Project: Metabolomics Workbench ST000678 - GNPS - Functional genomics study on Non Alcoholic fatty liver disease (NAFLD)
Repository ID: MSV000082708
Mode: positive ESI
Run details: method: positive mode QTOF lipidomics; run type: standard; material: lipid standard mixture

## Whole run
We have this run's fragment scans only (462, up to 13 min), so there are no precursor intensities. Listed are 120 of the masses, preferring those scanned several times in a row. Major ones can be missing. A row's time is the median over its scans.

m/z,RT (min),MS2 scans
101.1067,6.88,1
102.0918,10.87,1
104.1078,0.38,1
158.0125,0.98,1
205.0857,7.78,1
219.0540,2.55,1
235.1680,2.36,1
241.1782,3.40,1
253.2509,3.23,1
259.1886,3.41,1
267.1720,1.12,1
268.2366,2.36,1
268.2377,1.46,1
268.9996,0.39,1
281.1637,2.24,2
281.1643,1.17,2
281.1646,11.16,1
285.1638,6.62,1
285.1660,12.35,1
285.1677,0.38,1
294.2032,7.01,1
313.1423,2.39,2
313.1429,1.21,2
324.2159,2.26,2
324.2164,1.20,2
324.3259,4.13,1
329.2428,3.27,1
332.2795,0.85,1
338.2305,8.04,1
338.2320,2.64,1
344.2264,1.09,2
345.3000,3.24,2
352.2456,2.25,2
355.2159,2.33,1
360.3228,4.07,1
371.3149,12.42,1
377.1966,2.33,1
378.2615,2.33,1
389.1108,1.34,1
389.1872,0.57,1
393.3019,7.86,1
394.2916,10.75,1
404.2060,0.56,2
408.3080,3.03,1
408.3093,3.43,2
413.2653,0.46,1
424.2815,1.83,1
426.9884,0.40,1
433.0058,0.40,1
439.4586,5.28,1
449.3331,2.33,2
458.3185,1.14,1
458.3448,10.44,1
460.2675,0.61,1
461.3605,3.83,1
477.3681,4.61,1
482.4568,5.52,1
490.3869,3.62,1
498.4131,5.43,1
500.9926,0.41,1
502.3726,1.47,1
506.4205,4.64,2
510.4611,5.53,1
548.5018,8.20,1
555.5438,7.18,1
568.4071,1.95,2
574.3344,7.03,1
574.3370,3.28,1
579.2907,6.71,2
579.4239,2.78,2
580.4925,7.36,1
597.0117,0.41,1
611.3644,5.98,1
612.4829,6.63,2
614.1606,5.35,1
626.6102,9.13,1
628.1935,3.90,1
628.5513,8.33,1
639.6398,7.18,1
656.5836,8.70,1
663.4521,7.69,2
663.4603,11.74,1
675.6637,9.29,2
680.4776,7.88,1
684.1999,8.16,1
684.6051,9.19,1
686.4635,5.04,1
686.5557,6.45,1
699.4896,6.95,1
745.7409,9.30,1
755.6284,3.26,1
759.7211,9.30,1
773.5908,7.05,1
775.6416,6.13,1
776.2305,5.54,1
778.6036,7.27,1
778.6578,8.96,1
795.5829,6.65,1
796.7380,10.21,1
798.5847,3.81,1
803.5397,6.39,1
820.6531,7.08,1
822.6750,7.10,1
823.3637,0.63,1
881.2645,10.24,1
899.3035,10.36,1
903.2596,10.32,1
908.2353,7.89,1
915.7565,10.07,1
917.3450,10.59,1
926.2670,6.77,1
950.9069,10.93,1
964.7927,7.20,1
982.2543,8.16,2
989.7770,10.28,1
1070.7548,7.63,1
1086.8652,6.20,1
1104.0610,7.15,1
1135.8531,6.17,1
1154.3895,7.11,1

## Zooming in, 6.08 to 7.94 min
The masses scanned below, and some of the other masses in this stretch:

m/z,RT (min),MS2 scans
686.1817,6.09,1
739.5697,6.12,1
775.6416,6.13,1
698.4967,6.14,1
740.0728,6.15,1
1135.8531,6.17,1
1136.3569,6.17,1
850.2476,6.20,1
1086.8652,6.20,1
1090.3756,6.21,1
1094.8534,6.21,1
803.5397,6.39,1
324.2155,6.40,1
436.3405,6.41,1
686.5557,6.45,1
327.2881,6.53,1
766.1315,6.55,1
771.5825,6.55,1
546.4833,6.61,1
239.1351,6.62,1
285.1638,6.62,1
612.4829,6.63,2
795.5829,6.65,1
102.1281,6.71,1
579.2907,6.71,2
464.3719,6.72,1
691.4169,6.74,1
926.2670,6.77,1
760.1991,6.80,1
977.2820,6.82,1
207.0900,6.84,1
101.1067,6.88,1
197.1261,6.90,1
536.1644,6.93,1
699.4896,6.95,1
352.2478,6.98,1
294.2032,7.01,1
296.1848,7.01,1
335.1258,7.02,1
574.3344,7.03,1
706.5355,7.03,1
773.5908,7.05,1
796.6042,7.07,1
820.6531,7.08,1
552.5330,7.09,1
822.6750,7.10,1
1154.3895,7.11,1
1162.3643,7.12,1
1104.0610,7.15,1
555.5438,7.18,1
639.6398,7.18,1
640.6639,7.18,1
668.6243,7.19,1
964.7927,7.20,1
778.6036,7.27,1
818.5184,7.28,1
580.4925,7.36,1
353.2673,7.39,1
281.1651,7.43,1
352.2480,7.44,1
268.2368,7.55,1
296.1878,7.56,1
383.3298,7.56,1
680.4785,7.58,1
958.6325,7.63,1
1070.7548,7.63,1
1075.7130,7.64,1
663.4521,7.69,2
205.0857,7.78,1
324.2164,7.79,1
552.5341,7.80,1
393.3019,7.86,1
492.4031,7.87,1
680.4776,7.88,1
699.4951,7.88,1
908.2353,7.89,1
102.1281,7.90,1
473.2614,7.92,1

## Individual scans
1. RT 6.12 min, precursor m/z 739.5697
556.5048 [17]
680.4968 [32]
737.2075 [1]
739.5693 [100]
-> C40H81N2NaO6P+; most likely C40H81N2O6P as [M+Na]+. No structure assigned. Likely class: Sphingolipids.

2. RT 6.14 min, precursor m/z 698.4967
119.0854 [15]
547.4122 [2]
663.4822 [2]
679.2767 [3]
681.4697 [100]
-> Ion formula probably C42H68NO7+.
Possible structures for C42H64O7 [M+NH4]+ (probability):
- CCCCCCCCCCCCCCCCCC(=O)OCC(O)C1OC(c2ccc(C)c(C)c2)OC2COC(c3ccc(C)c(C)c3)OC21 (14%)
- something else (86%)

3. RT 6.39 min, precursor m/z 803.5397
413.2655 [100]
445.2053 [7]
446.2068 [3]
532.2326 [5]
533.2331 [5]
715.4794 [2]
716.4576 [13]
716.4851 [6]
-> The ion is C48H76NaO8+.

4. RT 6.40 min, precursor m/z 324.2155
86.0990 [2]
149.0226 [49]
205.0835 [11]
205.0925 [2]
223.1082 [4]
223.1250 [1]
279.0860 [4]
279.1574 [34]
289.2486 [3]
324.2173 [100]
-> Formula candidates: C18H30NO4+, score 0.36. Precursor loses C2H7N to 279.1574.

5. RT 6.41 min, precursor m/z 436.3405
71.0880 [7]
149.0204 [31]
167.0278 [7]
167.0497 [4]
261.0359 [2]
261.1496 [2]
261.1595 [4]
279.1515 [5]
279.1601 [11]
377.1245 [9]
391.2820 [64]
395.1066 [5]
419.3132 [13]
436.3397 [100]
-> C26H46NO4+; most likely C26H42O4 as [M+NH4]+. No structure assigned. This scan alone may not settle the call.

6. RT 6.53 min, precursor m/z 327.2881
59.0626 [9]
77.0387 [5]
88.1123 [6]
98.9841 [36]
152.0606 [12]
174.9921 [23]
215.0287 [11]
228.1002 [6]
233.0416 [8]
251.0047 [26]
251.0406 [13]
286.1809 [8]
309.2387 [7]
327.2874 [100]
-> By mass alone: 88.1123 C5H14N+, 77.0387 C6H5+.

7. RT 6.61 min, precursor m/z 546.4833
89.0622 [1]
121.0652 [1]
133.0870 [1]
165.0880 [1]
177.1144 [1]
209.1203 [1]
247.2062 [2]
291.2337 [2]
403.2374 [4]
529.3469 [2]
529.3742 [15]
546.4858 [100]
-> Ion formula probably C33H65NNaO3+. Another ion of the same compound would help confirm this.

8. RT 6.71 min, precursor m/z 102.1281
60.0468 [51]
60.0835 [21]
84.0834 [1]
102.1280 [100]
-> Ion formula probably C6H16N+.

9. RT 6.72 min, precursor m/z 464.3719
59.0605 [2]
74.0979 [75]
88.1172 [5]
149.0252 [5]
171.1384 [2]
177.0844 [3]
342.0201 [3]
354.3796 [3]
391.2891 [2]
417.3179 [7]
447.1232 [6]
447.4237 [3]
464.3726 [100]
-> Ion formula probably C28H50NO4+. This scan alone may not settle the call.

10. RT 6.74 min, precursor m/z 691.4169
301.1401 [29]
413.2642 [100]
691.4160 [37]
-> Ion formula probably C40H60NaO8+.

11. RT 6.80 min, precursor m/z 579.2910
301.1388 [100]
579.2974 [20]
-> Ion formula probably C32H44NaO8+. This scan alone may not settle the call.

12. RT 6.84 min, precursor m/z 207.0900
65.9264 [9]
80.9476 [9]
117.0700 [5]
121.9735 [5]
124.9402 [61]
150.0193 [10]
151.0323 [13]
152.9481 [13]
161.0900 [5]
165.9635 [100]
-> Reads as inorganic or metal-containing ion.

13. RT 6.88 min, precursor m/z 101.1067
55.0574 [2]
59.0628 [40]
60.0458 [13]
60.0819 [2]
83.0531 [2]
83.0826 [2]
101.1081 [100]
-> C5H13N2+; most likely C5H12N2 as [M+H]+. No structure assigned.

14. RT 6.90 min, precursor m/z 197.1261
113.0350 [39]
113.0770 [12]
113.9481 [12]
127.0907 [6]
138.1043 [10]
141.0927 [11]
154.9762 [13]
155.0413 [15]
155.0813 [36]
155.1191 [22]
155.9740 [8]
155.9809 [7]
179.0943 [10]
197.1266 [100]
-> Not annotated.

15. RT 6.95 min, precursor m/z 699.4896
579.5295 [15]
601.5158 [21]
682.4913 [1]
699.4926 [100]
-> C37H73NaO8P+; most likely C37H73O8P as [M+Na]+. No structure assigned.

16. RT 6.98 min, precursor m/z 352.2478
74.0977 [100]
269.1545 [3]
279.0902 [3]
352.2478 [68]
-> Ion formula probably C20H34NO4+. The call may need more than this one scan.

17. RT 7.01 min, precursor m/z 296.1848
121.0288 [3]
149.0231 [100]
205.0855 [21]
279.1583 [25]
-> Fragment formulas: 279.1583 C16H23O4+, 149.0231 C8H5O3+. [M+NH4]+ of C16H22O4; probably Dibutyl phthalate, CCCCOC(=O)c1ccccc1C(=O)OCCCC or a near isomer.
Possible structures for C16H22O4 [M+NH4]+ (probability):
- Dibutyl phthalate, CCCCOC(=O)c1ccccc1C(=O)OCCCC (45%)
- Diisobutyl phthalate, CC(C)COC(=O)c1ccccc1C(=O)OCC(C)C (3%)
- something else (52%)

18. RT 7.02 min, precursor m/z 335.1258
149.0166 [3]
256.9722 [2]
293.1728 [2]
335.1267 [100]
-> Ion formula probably C19H20NaO4+. Another ion of the same compound would help confirm this.

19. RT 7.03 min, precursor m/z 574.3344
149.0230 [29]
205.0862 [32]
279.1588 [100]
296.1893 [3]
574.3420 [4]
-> Appears at about the same time as scan 17, and the two masses fit one molecule, C16H22O4, as [M+NH4]+ there and [2M+NH4]+ here. Tentatively Dibutyl phthalate, CCCCOC(=O)c1ccccc1C(=O)OCCCC or a related isomer (C16H22O4, [2M+NH4]+). Another ion of the same compound would help confirm this.

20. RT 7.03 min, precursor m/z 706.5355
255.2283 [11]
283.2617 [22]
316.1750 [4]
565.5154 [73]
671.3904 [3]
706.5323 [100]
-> PE 33:0, C38H76NO8P, [M+H]+; phosphatidylethanolamine by its class-specific fragments.

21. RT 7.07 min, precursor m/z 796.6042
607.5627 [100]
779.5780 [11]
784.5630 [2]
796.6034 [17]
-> phosphatidylglycerol (or its isomer BMP); PG 36:0; C42H83O10P; [M+NH4]+. Only the total of carbons and double bonds is known.

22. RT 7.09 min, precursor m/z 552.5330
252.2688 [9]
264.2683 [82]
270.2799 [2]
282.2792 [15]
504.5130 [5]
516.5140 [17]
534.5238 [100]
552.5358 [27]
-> Lipid: Cer 18:1;O2/17:0 (C35H69NO3, [M+H]+).

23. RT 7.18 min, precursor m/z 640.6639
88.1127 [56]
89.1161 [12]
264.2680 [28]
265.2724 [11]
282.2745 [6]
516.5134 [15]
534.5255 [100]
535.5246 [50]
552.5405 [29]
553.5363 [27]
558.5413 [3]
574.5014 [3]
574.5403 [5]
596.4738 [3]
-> Reads as inorganic or metal-containing ion.

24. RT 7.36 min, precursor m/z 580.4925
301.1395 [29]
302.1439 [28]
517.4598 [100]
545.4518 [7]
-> Ion formula probably C33H67NNaO5+. Another ion of the same compound would help confirm this.

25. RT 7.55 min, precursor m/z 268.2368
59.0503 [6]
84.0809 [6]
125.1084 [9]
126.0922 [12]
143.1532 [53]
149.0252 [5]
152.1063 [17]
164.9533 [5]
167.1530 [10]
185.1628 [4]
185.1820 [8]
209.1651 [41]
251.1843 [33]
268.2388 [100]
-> By mass alone: 167.1530 C10H19N2+, 143.1532 C8H19N2+, 84.0809 C5H10N+.

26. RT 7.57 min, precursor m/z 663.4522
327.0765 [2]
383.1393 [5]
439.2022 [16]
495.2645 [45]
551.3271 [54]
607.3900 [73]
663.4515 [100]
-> Fragments: 607.3900 C38H56O4P+, 551.3271 C34H48O4P+, 495.2645 C30H40O4P+. Putatively Tris(2,4-di-tert-butylphenyl)phosphate (C42H63O4P, [M+H]+): CC(C)(C)c1ccc(OP(=O)(Oc2ccc(C(C)(C)C)cc2C(C)(C)C)Oc2ccc(C(C)(C)C)cc2C(C)(C)C)c(C(C)(C)C)c1

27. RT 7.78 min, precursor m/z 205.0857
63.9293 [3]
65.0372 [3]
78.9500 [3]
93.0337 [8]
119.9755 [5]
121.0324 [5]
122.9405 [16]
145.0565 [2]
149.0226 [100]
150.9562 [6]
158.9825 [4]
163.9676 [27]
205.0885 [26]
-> [M+H-H2O]+ of C12H14O4; probably Monobutyl phthalate, CCCCOC(=O)c1ccccc1C(=O)O or a near isomer.
Possible structures for C12H14O4 [M+H-H2O]+ (probability):
- Monobutyl phthalate, CCCCOC(=O)c1ccccc1C(=O)O (38%)
- something else (62%)

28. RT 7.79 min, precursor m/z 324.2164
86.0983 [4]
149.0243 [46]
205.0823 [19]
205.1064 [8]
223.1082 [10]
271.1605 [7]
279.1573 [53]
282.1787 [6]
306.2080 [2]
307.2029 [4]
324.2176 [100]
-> Ion formula probably C18H30NO4+. The call may need more than this one scan.

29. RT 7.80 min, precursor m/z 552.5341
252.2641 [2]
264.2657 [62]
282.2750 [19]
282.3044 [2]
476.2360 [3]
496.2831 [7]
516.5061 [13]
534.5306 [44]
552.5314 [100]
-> The ion is C35H70NO3+. This scan alone may not settle the call.

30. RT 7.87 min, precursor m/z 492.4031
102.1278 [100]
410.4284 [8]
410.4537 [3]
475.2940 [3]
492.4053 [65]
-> Ion formula probably C30H54NO4+. This scan alone may not settle the call.

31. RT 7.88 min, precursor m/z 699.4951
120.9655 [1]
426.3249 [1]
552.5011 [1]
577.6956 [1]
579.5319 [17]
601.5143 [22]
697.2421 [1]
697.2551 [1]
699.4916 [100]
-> Peaks explained: 601.5143 C37H70NaO4+, 579.5319 C35H72NaO4+. C37H73NaO8P+; most likely C37H73O8P as [M+Na]+. No structure assigned. Likely class: Glycerophospholipids.

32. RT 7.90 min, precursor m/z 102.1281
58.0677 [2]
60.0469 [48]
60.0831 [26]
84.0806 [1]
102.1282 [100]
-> Ion formula probably C6H16N+.

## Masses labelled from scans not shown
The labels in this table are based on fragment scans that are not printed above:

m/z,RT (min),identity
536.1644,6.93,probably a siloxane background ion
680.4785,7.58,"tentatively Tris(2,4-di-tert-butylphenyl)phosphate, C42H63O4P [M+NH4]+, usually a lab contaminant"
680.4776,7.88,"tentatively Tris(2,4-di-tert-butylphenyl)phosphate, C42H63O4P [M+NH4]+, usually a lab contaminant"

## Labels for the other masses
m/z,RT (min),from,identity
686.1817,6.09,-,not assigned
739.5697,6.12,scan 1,probably C40H81N2O6P [M+Na]+
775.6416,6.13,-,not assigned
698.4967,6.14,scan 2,tentatively C42H68NO7+
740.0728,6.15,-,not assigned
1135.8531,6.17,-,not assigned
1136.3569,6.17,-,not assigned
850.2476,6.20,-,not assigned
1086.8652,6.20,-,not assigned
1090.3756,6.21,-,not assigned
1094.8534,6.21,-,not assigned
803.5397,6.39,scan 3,C48H76NaO8+
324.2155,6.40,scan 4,not assigned
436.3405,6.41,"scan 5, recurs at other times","probably C26H42O4 [M+NH4]+ (perhaps background, or a peak's tail)"
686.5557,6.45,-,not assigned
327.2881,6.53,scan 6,not assigned
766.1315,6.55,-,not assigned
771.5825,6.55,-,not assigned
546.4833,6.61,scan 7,tentatively C33H65NNaO3+
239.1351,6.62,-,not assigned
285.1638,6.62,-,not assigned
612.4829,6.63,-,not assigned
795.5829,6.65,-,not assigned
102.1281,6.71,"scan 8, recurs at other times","tentatively C6H16N+ (perhaps background, or a peak's tail)"
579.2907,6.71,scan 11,tentatively C32H44NaO8+
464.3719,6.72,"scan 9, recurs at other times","tentatively C28H50NO4+ (perhaps background, or a peak's tail)"
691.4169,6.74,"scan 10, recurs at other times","tentatively C40H60NaO8+ (perhaps background, or a peak's tail)"
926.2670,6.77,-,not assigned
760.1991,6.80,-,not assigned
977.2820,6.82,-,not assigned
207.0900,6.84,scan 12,probably an inorganic or metal-containing ion
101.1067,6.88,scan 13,probably C5H12N2 [M+H]+
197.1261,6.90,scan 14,not assigned
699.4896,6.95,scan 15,probably C37H73O8P [M+Na]+
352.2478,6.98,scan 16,tentatively C20H34NO4+
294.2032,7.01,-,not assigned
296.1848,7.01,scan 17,"likely Dibutyl phthalate or an isomer, C16H22O4 [M+NH4]+, usually a lab contaminant"
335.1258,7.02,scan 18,tentatively C19H20NaO4+
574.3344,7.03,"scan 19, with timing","probably [2M+NH4]+ of the molecule that gives 296.1848 (likely Dibutyl phthalate or an isomer), usually a lab contaminant"
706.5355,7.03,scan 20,"PE 33:0, C38H76NO8P [M+H]+"
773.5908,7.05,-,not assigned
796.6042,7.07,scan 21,"PG 36:0 or its isomer BMP, C42H83O10P [M+NH4]+"
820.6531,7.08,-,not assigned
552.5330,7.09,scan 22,"Cer 18:1;O2/17:0, C35H69NO3 [M+H]+"
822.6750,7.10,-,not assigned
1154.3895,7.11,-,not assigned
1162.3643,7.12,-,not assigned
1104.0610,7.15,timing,probably [2M+H]+ of the molecule that gives 552.5330 (Cer 18:1;O2/17:0)
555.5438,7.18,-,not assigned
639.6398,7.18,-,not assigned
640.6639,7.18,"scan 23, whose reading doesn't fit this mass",not assigned
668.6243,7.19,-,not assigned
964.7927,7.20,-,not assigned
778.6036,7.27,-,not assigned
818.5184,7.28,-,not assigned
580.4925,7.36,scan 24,tentatively C33H67NNaO5+
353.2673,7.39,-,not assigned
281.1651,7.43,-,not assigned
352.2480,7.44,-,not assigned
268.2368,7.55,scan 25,not assigned
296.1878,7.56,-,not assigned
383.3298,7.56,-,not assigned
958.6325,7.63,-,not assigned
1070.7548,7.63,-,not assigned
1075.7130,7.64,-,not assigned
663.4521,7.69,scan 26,"putatively Tris(2,4-di-tert-butylphenyl)phosphate, C42H63O4P [M+H]+, usually a lab contaminant"
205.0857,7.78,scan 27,"likely Monobutyl phthalate or an isomer, C12H14O4 [M+H-H2O]+, usually a lab contaminant"
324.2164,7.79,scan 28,tentatively C18H30NO4+
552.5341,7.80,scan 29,probably C35H70NO3+
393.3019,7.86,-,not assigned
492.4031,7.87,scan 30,tentatively C30H54NO4+
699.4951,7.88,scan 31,probably C37H73O8P [M+Na]+
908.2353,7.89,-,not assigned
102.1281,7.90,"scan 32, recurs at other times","tentatively C6H16N+ (perhaps background, or a peak's tail)"
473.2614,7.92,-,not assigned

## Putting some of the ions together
- At 7.01 min, 2 masses probably come from one molecule, likely Dibutyl phthalate or an isomer (C16H22O4), usually a lab contaminant: 296.1848 [M+NH4]+ and 574.3344 [2M+NH4]+.
- At 7.09 min, 2 masses probably come from one molecule, Cer 18:1;O2/17:0 (C35H69NO3): 552.5330 [M+H]+ and 1104.0610 [2M+H]+.